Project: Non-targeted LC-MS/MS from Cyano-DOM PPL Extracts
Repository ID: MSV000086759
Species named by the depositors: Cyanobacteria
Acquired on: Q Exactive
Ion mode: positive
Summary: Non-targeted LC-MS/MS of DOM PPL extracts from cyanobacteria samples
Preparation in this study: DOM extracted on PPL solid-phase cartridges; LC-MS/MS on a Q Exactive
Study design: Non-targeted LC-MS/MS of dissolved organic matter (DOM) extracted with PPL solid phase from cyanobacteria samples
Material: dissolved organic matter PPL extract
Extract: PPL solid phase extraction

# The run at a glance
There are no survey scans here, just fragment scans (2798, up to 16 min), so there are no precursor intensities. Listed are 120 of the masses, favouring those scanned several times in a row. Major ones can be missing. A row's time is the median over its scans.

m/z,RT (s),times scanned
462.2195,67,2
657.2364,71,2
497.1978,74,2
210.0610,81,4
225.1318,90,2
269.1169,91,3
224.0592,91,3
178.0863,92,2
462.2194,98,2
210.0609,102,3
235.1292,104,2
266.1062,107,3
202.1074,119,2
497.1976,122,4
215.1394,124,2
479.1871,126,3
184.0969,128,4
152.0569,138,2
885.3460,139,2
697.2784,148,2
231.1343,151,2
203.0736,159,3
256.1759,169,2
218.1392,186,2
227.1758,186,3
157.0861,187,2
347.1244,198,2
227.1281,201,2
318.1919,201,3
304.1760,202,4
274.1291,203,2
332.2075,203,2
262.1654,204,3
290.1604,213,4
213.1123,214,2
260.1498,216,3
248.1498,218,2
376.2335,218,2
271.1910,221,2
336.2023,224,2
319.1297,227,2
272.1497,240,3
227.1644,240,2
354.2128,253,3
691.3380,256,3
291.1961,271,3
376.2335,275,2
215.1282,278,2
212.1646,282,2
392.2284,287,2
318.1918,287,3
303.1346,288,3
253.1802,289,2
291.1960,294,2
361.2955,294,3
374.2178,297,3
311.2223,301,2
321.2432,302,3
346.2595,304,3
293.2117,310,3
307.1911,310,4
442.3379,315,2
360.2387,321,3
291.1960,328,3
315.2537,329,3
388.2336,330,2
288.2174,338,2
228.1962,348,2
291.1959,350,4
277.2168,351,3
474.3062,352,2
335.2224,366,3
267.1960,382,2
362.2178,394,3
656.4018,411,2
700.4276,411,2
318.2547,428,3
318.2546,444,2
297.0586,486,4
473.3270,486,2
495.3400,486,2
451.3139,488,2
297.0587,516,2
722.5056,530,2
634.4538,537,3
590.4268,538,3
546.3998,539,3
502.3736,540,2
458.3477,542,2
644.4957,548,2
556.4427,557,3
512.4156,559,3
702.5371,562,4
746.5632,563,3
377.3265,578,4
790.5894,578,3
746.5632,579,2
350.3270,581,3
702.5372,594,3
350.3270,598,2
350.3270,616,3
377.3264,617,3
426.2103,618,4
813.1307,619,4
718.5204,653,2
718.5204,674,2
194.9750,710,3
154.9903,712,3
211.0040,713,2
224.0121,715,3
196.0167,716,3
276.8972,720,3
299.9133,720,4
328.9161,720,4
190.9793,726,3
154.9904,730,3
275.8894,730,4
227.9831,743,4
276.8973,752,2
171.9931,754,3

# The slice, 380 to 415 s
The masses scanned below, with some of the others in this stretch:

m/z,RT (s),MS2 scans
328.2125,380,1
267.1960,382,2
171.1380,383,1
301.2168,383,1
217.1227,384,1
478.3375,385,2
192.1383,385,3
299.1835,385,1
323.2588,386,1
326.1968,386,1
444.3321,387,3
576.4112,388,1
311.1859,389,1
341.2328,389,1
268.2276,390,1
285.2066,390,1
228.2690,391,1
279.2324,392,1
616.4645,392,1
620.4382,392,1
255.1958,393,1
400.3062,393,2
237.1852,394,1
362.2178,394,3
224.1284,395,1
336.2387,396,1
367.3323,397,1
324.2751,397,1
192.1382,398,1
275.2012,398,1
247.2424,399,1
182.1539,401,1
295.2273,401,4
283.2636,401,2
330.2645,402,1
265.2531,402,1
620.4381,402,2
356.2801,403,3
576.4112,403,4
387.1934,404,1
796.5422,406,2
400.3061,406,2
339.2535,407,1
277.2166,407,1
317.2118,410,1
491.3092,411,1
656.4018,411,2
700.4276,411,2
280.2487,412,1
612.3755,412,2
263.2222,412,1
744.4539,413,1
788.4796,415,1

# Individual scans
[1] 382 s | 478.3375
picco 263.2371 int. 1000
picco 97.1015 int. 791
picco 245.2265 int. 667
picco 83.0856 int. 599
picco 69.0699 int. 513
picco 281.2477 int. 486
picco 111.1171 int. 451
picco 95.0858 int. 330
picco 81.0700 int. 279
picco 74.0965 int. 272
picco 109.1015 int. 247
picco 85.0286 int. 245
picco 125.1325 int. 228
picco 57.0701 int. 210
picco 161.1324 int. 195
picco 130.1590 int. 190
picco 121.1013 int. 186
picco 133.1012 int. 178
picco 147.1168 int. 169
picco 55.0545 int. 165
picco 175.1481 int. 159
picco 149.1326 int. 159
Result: Tentative formulas, best first: C24H48NO8+ 0.64. Under C24H48NO8+: assigned ions: 281.2477 C18H33O2+, 245.2265 C18H29+, 175.1481 C13H19+, 161.1324 C12H17+, 149.1326 C11H17+, 147.1168 C11H15+, 133.1012 C10H13+, 125.1325 C9H17+, 121.1013 C9H13+, 111.1171 C8H15+, 109.1015 C8H13+, 97.1015 C7H13+, 95.0858 C7H11+, 85.0286 C4H5O2+, 83.0856 C6H11+, 81.0700 C6H9+, 69.0699 C5H9+, 57.0701 C4H9+, 55.0545 C4H7+.

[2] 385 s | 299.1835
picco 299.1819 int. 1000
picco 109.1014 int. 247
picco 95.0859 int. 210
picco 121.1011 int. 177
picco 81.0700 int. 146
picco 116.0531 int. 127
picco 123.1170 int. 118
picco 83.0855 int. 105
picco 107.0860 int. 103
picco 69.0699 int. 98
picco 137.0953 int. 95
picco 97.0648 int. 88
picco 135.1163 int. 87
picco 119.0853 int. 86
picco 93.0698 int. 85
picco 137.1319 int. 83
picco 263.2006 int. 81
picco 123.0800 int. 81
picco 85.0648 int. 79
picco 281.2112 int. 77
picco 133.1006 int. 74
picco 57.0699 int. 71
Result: Ion formula probably C14H28NaO5+. This ion alone may not settle the call. (p = 0.60).
Annotated peaks: 57.0699 C4H9+; 69.0699 C5H9+; 81.0700 C6H9+; 83.0855 C6H11+; 85.0648 C5H9O+; 93.0698 C7H9+; 95.0859 C7H11+; 97.0648 C6H9O+; 107.0860 C8H11+; 109.1014 C8H13+; 119.0853 C9H11+; 121.1011 C9H13+; 123.0800 C8H11O+; 123.1170 C9H15+; 133.1006 C10H13+; 135.1163 C10H15+; 137.0953 C9H13O+; 137.1319 C10H17+; 299.1819 C14H28NaO5+ (precursor)

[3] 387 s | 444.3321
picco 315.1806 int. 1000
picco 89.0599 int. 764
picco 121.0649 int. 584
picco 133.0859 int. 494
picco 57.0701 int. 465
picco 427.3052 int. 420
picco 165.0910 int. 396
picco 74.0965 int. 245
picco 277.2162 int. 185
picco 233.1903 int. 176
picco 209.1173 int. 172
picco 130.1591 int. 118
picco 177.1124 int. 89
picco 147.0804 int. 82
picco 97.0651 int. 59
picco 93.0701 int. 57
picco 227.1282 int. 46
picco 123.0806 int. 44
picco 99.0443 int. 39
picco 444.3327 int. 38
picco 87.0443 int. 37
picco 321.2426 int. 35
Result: Composition C24H46NO6+; not identified further. (p = 1.00). Class: Benzene and substituted derivatives.
Annotated peaks: 57.0701 C4H9+; 93.0701 C7H9+; 97.0651 C6H9O+; 121.0649 C8H9O+; 123.0806 C8H11O+; 147.0804 C10H11O+; 165.0910 C10H13O2+; 209.1173 C12H17O3+; 227.1282 C12H19O4+; 233.1903 C16H25O+; 315.1806 C16H27O6+; 427.3052 C24H43O6+ loss of NH3; 444.3327 C24H46NO6+ (precursor)

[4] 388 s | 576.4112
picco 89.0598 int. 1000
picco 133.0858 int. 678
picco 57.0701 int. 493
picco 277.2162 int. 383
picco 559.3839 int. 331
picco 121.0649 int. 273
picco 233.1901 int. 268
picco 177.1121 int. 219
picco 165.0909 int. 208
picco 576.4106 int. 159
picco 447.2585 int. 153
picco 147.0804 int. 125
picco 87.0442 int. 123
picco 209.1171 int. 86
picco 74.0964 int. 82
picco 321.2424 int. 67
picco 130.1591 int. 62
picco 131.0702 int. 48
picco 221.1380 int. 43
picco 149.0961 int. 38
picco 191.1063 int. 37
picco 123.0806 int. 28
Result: Composition C30H58NO9+; not identified further. (p = 1.00).
Annotated peaks: 57.0701 C4H9+; 87.0442 C4H7O2+; 89.0598 C4H9O2+; 121.0649 C8H9O+; 131.0702 C6H11O3+; 133.0858 C6H13O3+; 147.0804 C10H11O+; 165.0909 C10H13O2+; 177.1121 C8H17O4+; 209.1171 C12H17O3+; 221.1380 C10H21O5+; 233.1901 C16H25O+; 277.2162 C18H29O2+; 447.2585 C22H39O9+; 559.3839 C30H55O9+ loss of NH3; 576.4106 C30H58NO9+ (precursor)

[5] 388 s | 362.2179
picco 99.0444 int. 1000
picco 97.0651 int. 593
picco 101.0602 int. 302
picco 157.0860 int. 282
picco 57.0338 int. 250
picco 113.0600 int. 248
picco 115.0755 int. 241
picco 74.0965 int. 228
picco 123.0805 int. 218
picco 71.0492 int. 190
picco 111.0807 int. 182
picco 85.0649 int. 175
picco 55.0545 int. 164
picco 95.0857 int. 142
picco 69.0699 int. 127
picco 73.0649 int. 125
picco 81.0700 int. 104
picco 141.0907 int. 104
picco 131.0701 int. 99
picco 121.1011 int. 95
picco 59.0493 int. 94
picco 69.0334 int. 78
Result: Composition C17H32NO7+; not identified further. (p = 0.96).
Annotated peaks: 55.0545 C4H7+; 57.0338 C3H5O+; 59.0493 C3H7O+; 69.0334 C4H5O+; 69.0699 C5H9+; 71.0492 C4H7O+; 73.0649 C4H9O+; 81.0700 C6H9+; 85.0649 C5H9O+; 95.0857 C7H11+; 97.0651 C6H9O+; 99.0444 C5H7O2+; 101.0602 C5H9O2+; 111.0807 C7H11O+; 113.0600 C6H9O2+; 115.0755 C6H11O2+; 121.1011 C9H13+; 123.0805 C8H11O+; 131.0701 C6H11O3+; 141.0907 C8H13O2+; 157.0860 C8H13O3+

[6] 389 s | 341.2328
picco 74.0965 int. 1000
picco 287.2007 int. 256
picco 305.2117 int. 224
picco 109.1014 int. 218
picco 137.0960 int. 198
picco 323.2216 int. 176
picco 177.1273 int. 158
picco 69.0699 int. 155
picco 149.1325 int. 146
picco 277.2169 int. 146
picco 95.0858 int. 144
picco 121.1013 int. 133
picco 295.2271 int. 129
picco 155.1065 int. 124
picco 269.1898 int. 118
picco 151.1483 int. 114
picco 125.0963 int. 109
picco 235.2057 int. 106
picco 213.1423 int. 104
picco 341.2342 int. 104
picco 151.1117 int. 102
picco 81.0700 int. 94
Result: Ion C19H33O5+, likely [M+H]+ of C19H32O5; structure open. (p = 0.79).
Annotated peaks: 69.0699 C5H9+; 81.0700 C6H9+; 95.0858 C7H11+; 109.1014 C8H13+; 121.1013 C9H13+; 125.0963 C8H13O+; 137.0960 C9H13O+; 149.1325 C11H17+; 151.1117 C10H15O+; 151.1483 C11H19+; 155.1065 C9H15O2+; 177.1273 C12H17O+; 235.2057 C16H27O+; 269.1898 C19H25O+; 277.2169 C18H29O2+ loss of CH2O2 + H2O; 287.2007 C19H27O2+ loss of 3 H2O; 295.2271 C18H31O3+ loss of CH2O2; 305.2117 C19H29O3+ loss of 2 H2O; 323.2216 C19H31O4+ loss of H2O; 341.2342 C19H33O5+ (precursor)

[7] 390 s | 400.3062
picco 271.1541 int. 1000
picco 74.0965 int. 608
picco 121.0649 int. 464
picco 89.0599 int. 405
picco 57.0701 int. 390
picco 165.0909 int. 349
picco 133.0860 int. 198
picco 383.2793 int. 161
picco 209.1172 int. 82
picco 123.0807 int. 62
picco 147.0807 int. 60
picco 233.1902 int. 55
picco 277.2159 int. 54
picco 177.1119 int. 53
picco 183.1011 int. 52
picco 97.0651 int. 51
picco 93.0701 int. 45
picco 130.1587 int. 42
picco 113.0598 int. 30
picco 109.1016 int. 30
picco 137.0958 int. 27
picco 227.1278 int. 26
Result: Composition C22H42NO5+; not identified further. (p = 1.00). Class: Benzene and substituted derivatives.
Annotated peaks: 57.0701 C4H9+; 93.0701 C7H9+; 97.0651 C6H9O+; 121.0649 C8H9O+; 123.0807 C8H11O+; 147.0807 C10H11O+; 165.0909 C10H13O2+; 183.1011 C10H15O3+; 209.1172 C12H17O3+; 271.1541 C14H23O5+; 383.2793 C22H39O5+ loss of NH3

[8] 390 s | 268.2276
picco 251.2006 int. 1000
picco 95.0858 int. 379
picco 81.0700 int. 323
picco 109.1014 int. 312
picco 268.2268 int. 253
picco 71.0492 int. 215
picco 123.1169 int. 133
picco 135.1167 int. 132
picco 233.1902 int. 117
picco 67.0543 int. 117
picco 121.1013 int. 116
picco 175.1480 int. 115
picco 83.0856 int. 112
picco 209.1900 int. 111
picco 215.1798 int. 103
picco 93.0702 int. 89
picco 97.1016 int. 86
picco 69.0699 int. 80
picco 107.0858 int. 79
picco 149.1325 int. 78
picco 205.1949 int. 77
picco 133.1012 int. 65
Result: Composition C16H30NO2+; not identified further. (p = 0.98).
Annotated peaks: 67.0543 C5H7+; 69.0699 C5H9+; 71.0492 C4H7O+; 81.0700 C6H9+; 83.0856 C6H11+; 93.0702 C7H9+; 95.0858 C7H11+; 97.1016 C7H13+; 107.0858 C8H11+; 109.1014 C8H13+; 121.1013 C9H13+; 123.1169 C9H15+; 133.1012 C10H13+; 135.1167 C10H15+; 149.1325 C11H17+; 175.1480 C13H19+; 205.1949 C15H25+ loss of CH5NO2; 209.1900 C14H25O+ loss of C2H5NO; 215.1798 C16H23+ loss of 2 H2O + NH3; 233.1902 C16H25O+ loss of H2O + NH3; 251.2006 C16H27O2+ loss of NH3; 268.2268 C16H30NO2+ (precursor)

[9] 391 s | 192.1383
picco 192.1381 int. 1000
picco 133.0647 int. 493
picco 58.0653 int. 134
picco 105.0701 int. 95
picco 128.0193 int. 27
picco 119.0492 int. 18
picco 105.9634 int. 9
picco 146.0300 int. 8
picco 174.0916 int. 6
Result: Composition C12H18NO+; not identified further. (p = 0.91).
Annotated peaks: 58.0653 C3H8N+; 105.0701 C8H9+ loss of C4H9NO; 133.0647 C9H9O+ loss of C3H9N; 192.1381 C12H18NO+ (precursor)

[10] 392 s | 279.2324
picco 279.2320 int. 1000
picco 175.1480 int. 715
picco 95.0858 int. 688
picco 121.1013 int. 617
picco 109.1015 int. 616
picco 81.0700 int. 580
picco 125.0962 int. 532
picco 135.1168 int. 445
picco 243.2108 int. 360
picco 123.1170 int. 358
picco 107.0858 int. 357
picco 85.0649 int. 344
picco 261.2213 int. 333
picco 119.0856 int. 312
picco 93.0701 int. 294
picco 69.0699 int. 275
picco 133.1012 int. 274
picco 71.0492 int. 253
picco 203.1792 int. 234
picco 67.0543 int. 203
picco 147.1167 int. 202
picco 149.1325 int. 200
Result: Composition C18H31O2+; not identified further. (p = 1.00). Class: Fatty Acyls.
Annotated peaks: 67.0543 C5H7+; 69.0699 C5H9+; 71.0492 C4H7O+; 81.0700 C6H9+; 85.0649 C5H9O+; 93.0701 C7H9+; 95.0858 C7H11+; 107.0858 C8H11+; 109.1015 C8H13+; 119.0856 C9H11+; 121.1013 C9H13+; 123.1170 C9H15+; 125.0962 C8H13O+; 133.1012 C10H13+; 135.1168 C10H15+; 147.1167 C11H15+; 149.1325 C11H17+; 175.1480 C13H19+; 203.1792 C15H23+ loss of C3H8O2; 243.2108 C18H27+ loss of 2 H2O; 261.2213 C18H29O+ loss of H2O; 279.2320 C18H31O2+ (precursor)

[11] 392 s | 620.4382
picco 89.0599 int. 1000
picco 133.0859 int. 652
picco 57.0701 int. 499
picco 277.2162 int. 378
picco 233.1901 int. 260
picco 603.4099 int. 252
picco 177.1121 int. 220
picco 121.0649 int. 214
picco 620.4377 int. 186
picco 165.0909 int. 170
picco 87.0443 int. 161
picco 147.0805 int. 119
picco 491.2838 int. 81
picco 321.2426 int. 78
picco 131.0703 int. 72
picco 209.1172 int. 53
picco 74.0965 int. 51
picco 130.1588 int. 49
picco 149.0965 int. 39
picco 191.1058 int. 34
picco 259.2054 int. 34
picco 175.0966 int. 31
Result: Composition C32H62NO10+; not identified further. (p = 1.00).
Annotated peaks: 57.0701 C4H9+; 87.0443 C4H7O2+; 89.0599 C4H9O2+; 121.0649 C8H9O+; 131.0703 C6H11O3+; 133.0859 C6H13O3+; 147.0805 C10H11O+; 165.0909 C10H13O2+; 177.1121 C8H17O4+; 209.1172 C12H17O3+; 233.1901 C16H25O+; 277.2162 C18H29O2+; 321.2426 C20H33O3+; 491.2838 C24H43O10+; 603.4099 C32H59O10+ loss of NH3; 620.4377 C32H62NO10+ (precursor)

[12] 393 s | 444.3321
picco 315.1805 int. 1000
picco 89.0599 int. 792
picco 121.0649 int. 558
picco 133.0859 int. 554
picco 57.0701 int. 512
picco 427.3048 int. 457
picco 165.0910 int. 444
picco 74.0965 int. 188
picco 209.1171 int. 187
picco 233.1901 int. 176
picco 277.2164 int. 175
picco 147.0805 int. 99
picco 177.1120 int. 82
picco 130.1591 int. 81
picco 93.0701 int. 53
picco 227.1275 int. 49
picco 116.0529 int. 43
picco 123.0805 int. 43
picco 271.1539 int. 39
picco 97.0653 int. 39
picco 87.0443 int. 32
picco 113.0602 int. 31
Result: Composition C24H46NO6+; not identified further. (p = 1.00). Class: Benzene and substituted derivatives.
Annotated peaks: 57.0701 C4H9+; 93.0701 C7H9+; 121.0649 C8H9O+; 123.0805 C8H11O+; 147.0805 C10H11O+; 165.0910 C10H13O2+; 209.1171 C12H17O3+; 227.1275 C12H19O4+; 233.1901 C16H25O+; 315.1805 C16H27O6+; 427.3048 C24H43O6+ loss of NH3

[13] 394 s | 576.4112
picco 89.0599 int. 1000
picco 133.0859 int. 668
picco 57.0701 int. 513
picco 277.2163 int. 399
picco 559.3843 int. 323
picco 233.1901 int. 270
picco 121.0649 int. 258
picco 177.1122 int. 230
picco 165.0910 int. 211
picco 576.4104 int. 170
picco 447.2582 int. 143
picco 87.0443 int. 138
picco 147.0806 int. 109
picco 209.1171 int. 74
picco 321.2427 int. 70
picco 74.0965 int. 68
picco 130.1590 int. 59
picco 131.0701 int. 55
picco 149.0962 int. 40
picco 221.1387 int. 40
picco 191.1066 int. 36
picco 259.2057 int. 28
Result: Composition C30H58NO9+; not identified further. (p = 1.00).
Annotated peaks: 57.0701 C4H9+; 87.0443 C4H7O2+; 89.0599 C4H9O2+; 121.0649 C8H9O+; 131.0701 C6H11O3+; 133.0859 C6H13O3+; 147.0806 C10H11O+; 149.0962 C10H13O+; 165.0910 C10H13O2+; 177.1122 C8H17O4+; 209.1171 C12H17O3+; 233.1901 C16H25O+; 277.2163 C18H29O2+; 447.2582 C22H39O9+; 559.3843 C30H55O9+ loss of NH3; 576.4104 C30H58NO9+ (precursor)

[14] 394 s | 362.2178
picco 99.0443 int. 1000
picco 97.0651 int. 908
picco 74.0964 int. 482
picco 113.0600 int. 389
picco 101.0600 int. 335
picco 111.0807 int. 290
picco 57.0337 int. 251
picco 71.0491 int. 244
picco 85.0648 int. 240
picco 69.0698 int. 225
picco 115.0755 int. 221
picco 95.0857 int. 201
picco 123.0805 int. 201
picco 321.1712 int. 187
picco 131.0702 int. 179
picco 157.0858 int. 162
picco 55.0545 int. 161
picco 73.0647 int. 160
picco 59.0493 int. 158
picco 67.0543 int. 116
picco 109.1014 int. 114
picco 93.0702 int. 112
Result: Composition C17H32NO7+; not identified further. (p = 0.98).
Annotated peaks: 55.0545 C4H7+; 57.0337 C3H5O+; 59.0493 C3H7O+; 67.0543 C5H7+; 69.0698 C5H9+; 71.0491 C4H7O+; 73.0647 C4H9O+; 85.0648 C5H9O+; 93.0702 C7H9+; 95.0857 C7H11+; 97.0651 C6H9O+; 99.0443 C5H7O2+; 101.0600 C5H9O2+; 109.1014 C8H13+; 111.0807 C7H11O+; 113.0600 C6H9O2+; 115.0755 C6H11O2+; 123.0805 C8H11O+; 131.0702 C6H11O3+; 157.0858 C8H13O3+

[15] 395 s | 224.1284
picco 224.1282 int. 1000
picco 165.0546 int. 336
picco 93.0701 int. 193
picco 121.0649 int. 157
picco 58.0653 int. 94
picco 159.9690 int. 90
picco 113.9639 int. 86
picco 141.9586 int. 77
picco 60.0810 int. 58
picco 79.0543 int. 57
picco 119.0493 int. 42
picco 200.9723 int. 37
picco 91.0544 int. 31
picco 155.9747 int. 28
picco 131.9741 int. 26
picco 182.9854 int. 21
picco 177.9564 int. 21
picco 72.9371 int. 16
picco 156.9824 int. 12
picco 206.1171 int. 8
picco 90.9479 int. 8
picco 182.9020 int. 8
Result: Composition C12H18NO3+; not identified further. (p = 1.00).
Annotated peaks: 58.0653 C3H8N+; 60.0810 C3H10N+; 79.0543 C6H7+; 91.0544 C7H7+; 93.0701 C7H9+; 119.0493 C8H7O+; 121.0649 C8H9O+; 165.0546 C9H9O3+ loss of C3H9N; 224.1282 C12H18NO3+ (precursor)

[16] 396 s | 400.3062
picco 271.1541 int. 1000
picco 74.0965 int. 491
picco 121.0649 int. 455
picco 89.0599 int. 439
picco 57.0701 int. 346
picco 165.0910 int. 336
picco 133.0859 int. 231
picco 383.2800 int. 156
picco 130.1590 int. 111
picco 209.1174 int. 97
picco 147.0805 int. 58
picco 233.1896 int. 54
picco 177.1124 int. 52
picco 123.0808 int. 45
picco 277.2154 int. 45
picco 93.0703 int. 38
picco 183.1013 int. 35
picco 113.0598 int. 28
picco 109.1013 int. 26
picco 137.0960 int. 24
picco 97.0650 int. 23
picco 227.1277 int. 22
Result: Composition C22H42NO5+; not identified further. (p = 1.00). Class: Benzene and substituted derivatives.
Annotated peaks: 57.0701 C4H9+; 121.0649 C8H9O+; 123.0808 C8H11O+; 147.0805 C10H11O+; 165.0910 C10H13O2+; 209.1174 C12H17O3+; 271.1541 C14H23O5+; 383.2800 C22H39O5+ loss of NH3

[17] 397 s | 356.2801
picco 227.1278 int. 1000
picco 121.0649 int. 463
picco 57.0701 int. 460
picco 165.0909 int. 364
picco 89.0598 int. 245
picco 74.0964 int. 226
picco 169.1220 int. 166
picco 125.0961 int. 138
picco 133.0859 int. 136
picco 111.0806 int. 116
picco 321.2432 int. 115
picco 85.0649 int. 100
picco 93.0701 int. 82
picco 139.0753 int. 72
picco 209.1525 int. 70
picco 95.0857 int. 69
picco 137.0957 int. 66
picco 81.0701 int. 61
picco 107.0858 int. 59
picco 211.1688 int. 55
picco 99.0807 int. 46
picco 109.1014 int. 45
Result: Composition C20H38NO4+; not identified further. (p = 1.00).
Annotated peaks: 57.0701 C4H9+; 81.0701 C6H9+; 85.0649 C5H9O+; 93.0701 C7H9+; 95.0857 C7H11+; 99.0807 C6H11O+; 107.0858 C8H11+; 109.1014 C8H13+; 111.0806 C7H11O+; 121.0649 C8H9O+; 125.0961 C8H13O+; 137.0957 C9H13O+; 139.0753 C8H11O2+; 165.0909 C10H13O2+; 169.1220 C10H17O2+; 211.1688 C13H23O2+; 227.1278 C12H19O4+; 321.2432 C20H33O3+ loss of H2O + NH3

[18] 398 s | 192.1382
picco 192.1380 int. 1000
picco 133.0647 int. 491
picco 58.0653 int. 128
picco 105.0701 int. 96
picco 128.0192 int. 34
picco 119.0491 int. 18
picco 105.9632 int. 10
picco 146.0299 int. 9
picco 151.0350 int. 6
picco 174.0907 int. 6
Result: Composition C12H18NO+; not identified further. (p = 0.91).
Annotated peaks: 58.0653 C3H8N+; 105.0701 C8H9+ loss of C4H9NO; 133.0647 C9H9O+ loss of C3H9N; 192.1380 C12H18NO+ (precursor)

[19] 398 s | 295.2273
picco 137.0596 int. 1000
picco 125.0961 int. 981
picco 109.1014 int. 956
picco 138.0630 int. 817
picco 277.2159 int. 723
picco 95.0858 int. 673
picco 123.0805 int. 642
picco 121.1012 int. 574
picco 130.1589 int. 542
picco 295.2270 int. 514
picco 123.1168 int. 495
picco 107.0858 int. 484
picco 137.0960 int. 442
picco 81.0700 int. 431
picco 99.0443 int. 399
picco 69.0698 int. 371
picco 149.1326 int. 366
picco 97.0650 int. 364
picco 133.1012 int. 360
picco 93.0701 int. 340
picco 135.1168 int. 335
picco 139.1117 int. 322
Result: Composition C18H31O3+; not identified further. (p = 1.00).
Annotated peaks: 69.0698 C5H9+; 81.0700 C6H9+; 93.0701 C7H9+; 95.0858 C7H11+; 97.0650 C6H9O+; 99.0443 C5H7O2+; 107.0858 C8H11+; 109.1014 C8H13+; 121.1012 C9H13+; 123.0805 C8H11O+; 123.1168 C9H15+; 125.0961 C8H13O+; 133.1012 C10H13+; 135.1168 C10H15+; 137.0596 C8H9O2+; 137.0960 C9H13O+; 139.1117 C9H15O+; 149.1326 C11H17+; 277.2159 C18H29O2+ loss of H2O; 295.2270 C18H31O3+ (precursor)

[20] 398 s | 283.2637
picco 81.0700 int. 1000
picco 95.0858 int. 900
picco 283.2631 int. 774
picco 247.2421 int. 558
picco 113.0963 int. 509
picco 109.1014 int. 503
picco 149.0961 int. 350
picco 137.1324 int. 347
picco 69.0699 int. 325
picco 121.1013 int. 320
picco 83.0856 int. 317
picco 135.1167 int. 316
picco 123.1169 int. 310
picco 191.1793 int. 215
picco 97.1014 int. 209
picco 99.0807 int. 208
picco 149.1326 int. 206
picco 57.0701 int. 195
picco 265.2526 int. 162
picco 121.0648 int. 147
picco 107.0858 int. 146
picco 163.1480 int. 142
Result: Ion C18H35O2+, likely [M+H]+ of C18H34O2; structure open. (p = 0.80).
Annotated peaks: 57.0701 C4H9+; 69.0699 C5H9+; 81.0700 C6H9+; 83.0856 C6H11+; 95.0858 C7H11+; 97.1014 C7H13+; 99.0807 C6H11O+; 107.0858 C8H11+; 109.1014 C8H13+; 113.0963 C7H13O+; 121.1013 C9H13+; 123.1169 C9H15+; 135.1167 C10H15+; 137.1324 C10H17+; 149.1326 C11H17+; 247.2421 C18H31+ loss of 2 H2O; 265.2526 C18H33O+ loss of H2O; 283.2631 C18H35O2+ (precursor)

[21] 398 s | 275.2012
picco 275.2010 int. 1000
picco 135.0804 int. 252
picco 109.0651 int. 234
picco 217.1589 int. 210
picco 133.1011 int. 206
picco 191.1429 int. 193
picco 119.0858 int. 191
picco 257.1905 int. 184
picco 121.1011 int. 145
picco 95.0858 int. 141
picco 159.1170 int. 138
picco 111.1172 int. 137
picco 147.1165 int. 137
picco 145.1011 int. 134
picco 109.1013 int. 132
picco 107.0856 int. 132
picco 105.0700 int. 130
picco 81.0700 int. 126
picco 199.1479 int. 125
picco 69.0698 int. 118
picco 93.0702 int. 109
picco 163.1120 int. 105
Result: Composition C18H27O2+; not identified further. (p = 1.00).
Annotated peaks: 69.0698 C5H9+; 81.0700 C6H9+; 93.0702 C7H9+; 95.0858 C7H11+; 105.0700 C8H9+; 107.0856 C8H11+; 109.0651 C7H9O+; 109.1013 C8H13+; 111.1172 C8H15+; 119.0858 C9H11+; 121.1011 C9H13+; 133.1011 C10H13+; 135.0804 C9H11O+; 145.1011 C11H13+; 147.1165 C11H15+; 159.1170 C12H15+; 163.1120 C11H15O+; 191.1429 C13H19O+ loss of C5H8O; 199.1479 C15H19+ loss of C3H8O2; 217.1589 C15H21O+ loss of C3H6O; 257.1905 C18H25O+ loss of H2O; 275.2010 C18H27O2+ (precursor)

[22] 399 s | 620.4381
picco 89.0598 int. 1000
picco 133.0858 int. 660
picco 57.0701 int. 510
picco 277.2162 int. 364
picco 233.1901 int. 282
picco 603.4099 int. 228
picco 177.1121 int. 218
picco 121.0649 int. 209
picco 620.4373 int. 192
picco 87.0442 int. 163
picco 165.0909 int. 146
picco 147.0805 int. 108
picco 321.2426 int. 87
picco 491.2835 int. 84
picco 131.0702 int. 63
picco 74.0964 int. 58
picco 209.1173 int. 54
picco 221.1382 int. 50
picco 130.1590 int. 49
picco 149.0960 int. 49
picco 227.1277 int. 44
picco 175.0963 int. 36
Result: Composition C32H62NO10+; not identified further. (p = 1.00).
Annotated peaks: 57.0701 C4H9+; 87.0442 C4H7O2+; 89.0598 C4H9O2+; 121.0649 C8H9O+; 131.0702 C6H11O3+; 133.0858 C6H13O3+; 147.0805 C10H11O+; 149.0960 C10H13O+; 165.0909 C10H13O2+; 177.1121 C8H17O4+; 209.1173 C12H17O3+; 221.1382 C10H21O5+; 227.1277 C12H19O4+; 233.1901 C16H25O+; 277.2162 C18H29O2+; 321.2426 C20H33O3+; 491.2835 C24H43O10+; 603.4099 C32H59O10+ loss of NH3; 620.4373 C32H62NO10+ (precursor)

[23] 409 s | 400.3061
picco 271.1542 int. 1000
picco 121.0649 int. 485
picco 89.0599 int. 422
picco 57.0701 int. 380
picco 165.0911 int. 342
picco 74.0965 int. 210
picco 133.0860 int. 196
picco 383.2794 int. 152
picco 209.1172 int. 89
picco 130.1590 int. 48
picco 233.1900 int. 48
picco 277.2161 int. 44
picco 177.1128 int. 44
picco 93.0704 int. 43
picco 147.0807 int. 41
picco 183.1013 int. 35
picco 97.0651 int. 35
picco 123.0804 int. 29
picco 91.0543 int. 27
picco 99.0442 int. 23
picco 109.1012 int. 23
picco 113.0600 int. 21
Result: Composition C22H42NO5+; not identified further. (p = 1.00). Class: Benzene and substituted derivatives.
Annotated peaks: 57.0701 C4H9+; 93.0704 C7H9+; 121.0649 C8H9O+; 147.0807 C10H11O+; 165.0911 C10H13O2+; 209.1172 C12H17O3+; 271.1542 C14H23O5+; 383.2794 C22H39O5+ loss of NH3

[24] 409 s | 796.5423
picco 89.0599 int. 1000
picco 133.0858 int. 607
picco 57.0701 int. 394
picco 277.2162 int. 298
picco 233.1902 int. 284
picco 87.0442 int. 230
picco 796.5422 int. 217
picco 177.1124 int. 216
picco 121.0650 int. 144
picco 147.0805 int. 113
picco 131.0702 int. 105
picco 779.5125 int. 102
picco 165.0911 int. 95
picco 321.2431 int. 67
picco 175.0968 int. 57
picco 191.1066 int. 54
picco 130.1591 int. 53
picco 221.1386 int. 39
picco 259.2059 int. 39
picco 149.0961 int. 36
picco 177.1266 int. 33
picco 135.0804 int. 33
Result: Ion C40H78NO14+, likely [M+NH4]+ of C40H74O14; structure open. (p = 0.98). Class: Benzene and substituted derivatives.
Annotated peaks: 57.0701 C4H9+; 87.0442 C4H7O2+; 89.0599 C4H9O2+; 121.0650 C8H9O+; 131.0702 C6H11O3+; 133.0858 C6H13O3+; 147.0805 C10H11O+; 165.0911 C10H13O2+; 175.0968 C8H15O4+; 177.1124 C8H17O4+; 191.1066 C12H15O2+; 233.1902 C16H25O+; 277.2162 C18H29O2+; 321.2431 C20H33O3+; 779.5125 C40H75O14+ loss of NH3; 796.5422 C40H78NO14+ (precursor)
Possible structures for C40H74O14 [M+NH4]+ (probability): Triton X-100.13, CC(C)(C)CC(C)(C)c1ccc(OCCOCCOCCOCCOCCOCCOCCOCCOCCOCCOCCOCCOCCO)cc1 0.48; CCCCCCCCc1ccc(OCCOCCOCCOCCOCCOCCOCCOCCOCCOCCOCCOCCOCCO)cc1 0.15; something else 0.37

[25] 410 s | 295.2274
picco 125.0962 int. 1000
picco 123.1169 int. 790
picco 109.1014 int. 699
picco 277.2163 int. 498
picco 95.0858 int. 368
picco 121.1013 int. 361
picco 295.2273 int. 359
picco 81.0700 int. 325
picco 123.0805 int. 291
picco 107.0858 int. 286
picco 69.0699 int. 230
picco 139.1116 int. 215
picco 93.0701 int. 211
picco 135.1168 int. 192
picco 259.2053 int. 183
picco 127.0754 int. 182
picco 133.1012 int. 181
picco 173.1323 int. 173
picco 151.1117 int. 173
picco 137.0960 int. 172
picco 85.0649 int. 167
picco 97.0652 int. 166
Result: Composition C18H31O3+; not identified further. (p = 1.00).
Annotated peaks: 69.0699 C5H9+; 81.0700 C6H9+; 85.0649 C5H9O+; 93.0701 C7H9+; 95.0858 C7H11+; 97.0652 C6H9O+; 107.0858 C8H11+; 109.1014 C8H13+; 121.1013 C9H13+; 123.0805 C8H11O+; 123.1169 C9H15+; 125.0962 C8H13O+; 127.0754 C7H11O2+; 133.1012 C10H13+; 135.1168 C10H15+; 137.0960 C9H13O+; 139.1116 C9H15O+; 151.1117 C10H15O+; 259.2053 C18H27O+ loss of 2 H2O; 277.2163 C18H29O2+ loss of H2O; 295.2273 C18H31O3+ (precursor)

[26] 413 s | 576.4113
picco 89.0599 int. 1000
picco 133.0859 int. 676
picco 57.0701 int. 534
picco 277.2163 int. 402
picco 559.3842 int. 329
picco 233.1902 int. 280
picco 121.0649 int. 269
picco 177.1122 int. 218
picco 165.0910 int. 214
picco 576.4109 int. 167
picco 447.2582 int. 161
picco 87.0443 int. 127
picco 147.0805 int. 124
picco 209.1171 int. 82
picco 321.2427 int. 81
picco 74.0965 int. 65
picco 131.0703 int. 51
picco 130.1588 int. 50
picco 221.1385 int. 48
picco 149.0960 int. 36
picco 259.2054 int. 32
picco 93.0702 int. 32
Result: Composition C30H58NO9+; not identified further. (p = 1.00).
Annotated peaks: 57.0701 C4H9+; 87.0443 C4H7O2+; 89.0599 C4H9O2+; 121.0649 C8H9O+; 131.0703 C6H11O3+; 133.0859 C6H13O3+; 147.0805 C10H11O+; 165.0910 C10H13O2+; 177.1122 C8H17O4+; 209.1171 C12H17O3+; 221.1385 C10H21O5+; 233.1902 C16H25O+; 277.2163 C18H29O2+; 447.2582 C22H39O9+; 559.3842 C30H55O9+ loss of NH3; 576.4109 C30H58NO9+ (precursor)

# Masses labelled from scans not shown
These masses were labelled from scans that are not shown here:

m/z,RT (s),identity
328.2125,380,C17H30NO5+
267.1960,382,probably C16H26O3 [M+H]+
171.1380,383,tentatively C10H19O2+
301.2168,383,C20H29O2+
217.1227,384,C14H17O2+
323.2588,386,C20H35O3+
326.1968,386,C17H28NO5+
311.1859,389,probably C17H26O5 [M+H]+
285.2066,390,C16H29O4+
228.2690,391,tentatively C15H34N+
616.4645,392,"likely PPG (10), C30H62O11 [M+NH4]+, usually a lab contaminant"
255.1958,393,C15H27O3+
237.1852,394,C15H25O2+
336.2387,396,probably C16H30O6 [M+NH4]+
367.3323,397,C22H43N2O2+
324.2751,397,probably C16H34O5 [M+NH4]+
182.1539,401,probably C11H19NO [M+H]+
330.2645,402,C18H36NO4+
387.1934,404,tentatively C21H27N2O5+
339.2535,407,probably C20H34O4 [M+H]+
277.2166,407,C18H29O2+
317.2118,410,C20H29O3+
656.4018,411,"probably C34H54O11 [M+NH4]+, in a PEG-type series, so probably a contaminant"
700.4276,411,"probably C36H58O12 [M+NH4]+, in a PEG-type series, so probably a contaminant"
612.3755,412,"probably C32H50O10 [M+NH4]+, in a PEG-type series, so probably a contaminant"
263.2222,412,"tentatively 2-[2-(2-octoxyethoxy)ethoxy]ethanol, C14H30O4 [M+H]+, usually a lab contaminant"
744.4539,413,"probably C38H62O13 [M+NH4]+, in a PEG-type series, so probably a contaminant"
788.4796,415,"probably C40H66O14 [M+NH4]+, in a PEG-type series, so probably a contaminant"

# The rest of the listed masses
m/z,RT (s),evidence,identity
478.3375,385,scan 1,no label
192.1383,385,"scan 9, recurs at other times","C12H18NO+ (perhaps background, or a peak's tail)"
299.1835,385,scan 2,tentatively C14H28NaO5+
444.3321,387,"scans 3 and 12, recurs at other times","C24H46NO6+ (perhaps background, or a peak's tail)"
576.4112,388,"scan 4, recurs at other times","C30H58NO9+ (perhaps background, or a peak's tail)"
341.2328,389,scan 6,probably C19H32O5 [M+H]+
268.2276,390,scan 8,C16H30NO2+
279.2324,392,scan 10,C18H31O2+
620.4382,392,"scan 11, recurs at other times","C32H62NO10+ (perhaps background, or a peak's tail)"
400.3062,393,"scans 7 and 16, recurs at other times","C22H42NO5+ (perhaps background, or a peak's tail)"
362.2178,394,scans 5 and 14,C17H32NO7+
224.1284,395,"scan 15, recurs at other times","C12H18NO3+ (perhaps background, or a peak's tail)"
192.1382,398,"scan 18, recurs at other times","C12H18NO+ (perhaps background, or a peak's tail)"
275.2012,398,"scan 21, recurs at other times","C18H27O2+ (perhaps background, or a peak's tail)"
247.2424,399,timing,probably [M+H-2H2O]+ of the molecule that gives 283.2636 (C18H34O2)
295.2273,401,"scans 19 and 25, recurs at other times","C18H31O3+ (perhaps background, or a peak's tail)"
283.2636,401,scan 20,probably C18H34O2 [M+H]+
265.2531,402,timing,probably [M+H-H2O]+ of the molecule that gives 283.2636 (C18H34O2)
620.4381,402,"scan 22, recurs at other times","C32H62NO10+ (perhaps background, or a peak's tail)"
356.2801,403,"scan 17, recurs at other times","C20H38NO4+ (perhaps background, or a peak's tail)"
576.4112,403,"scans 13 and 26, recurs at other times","C30H58NO9+ (perhaps background, or a peak's tail)"
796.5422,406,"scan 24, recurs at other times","probably C40H74O14 [M+NH4]+ (perhaps background, or a peak's tail)"
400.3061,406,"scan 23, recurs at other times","C22H42NO5+ (perhaps background, or a peak's tail)"
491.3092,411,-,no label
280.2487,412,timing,"probably [M+NH4]+ of the molecule that gives 263.2222 (tentatively 2-[2-(2-octoxyethoxy)ethoxy]ethanol), usually a lab contaminant"

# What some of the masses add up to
- At 401 s, 3 masses probably come from one molecule, C18H34O2: 283.2636 [M+H]+, 265.2531 [M+H-H2O]+ and 247.2424 [M+H-2H2O]+.
- At 412 s, 2 masses probably come from one molecule, tentatively 2-[2-(2-octoxyethoxy)ethoxy]ethanol (C14H30O4), usually a lab contaminant: 263.2222 [M+H]+ and 280.2487 [M+NH4]+.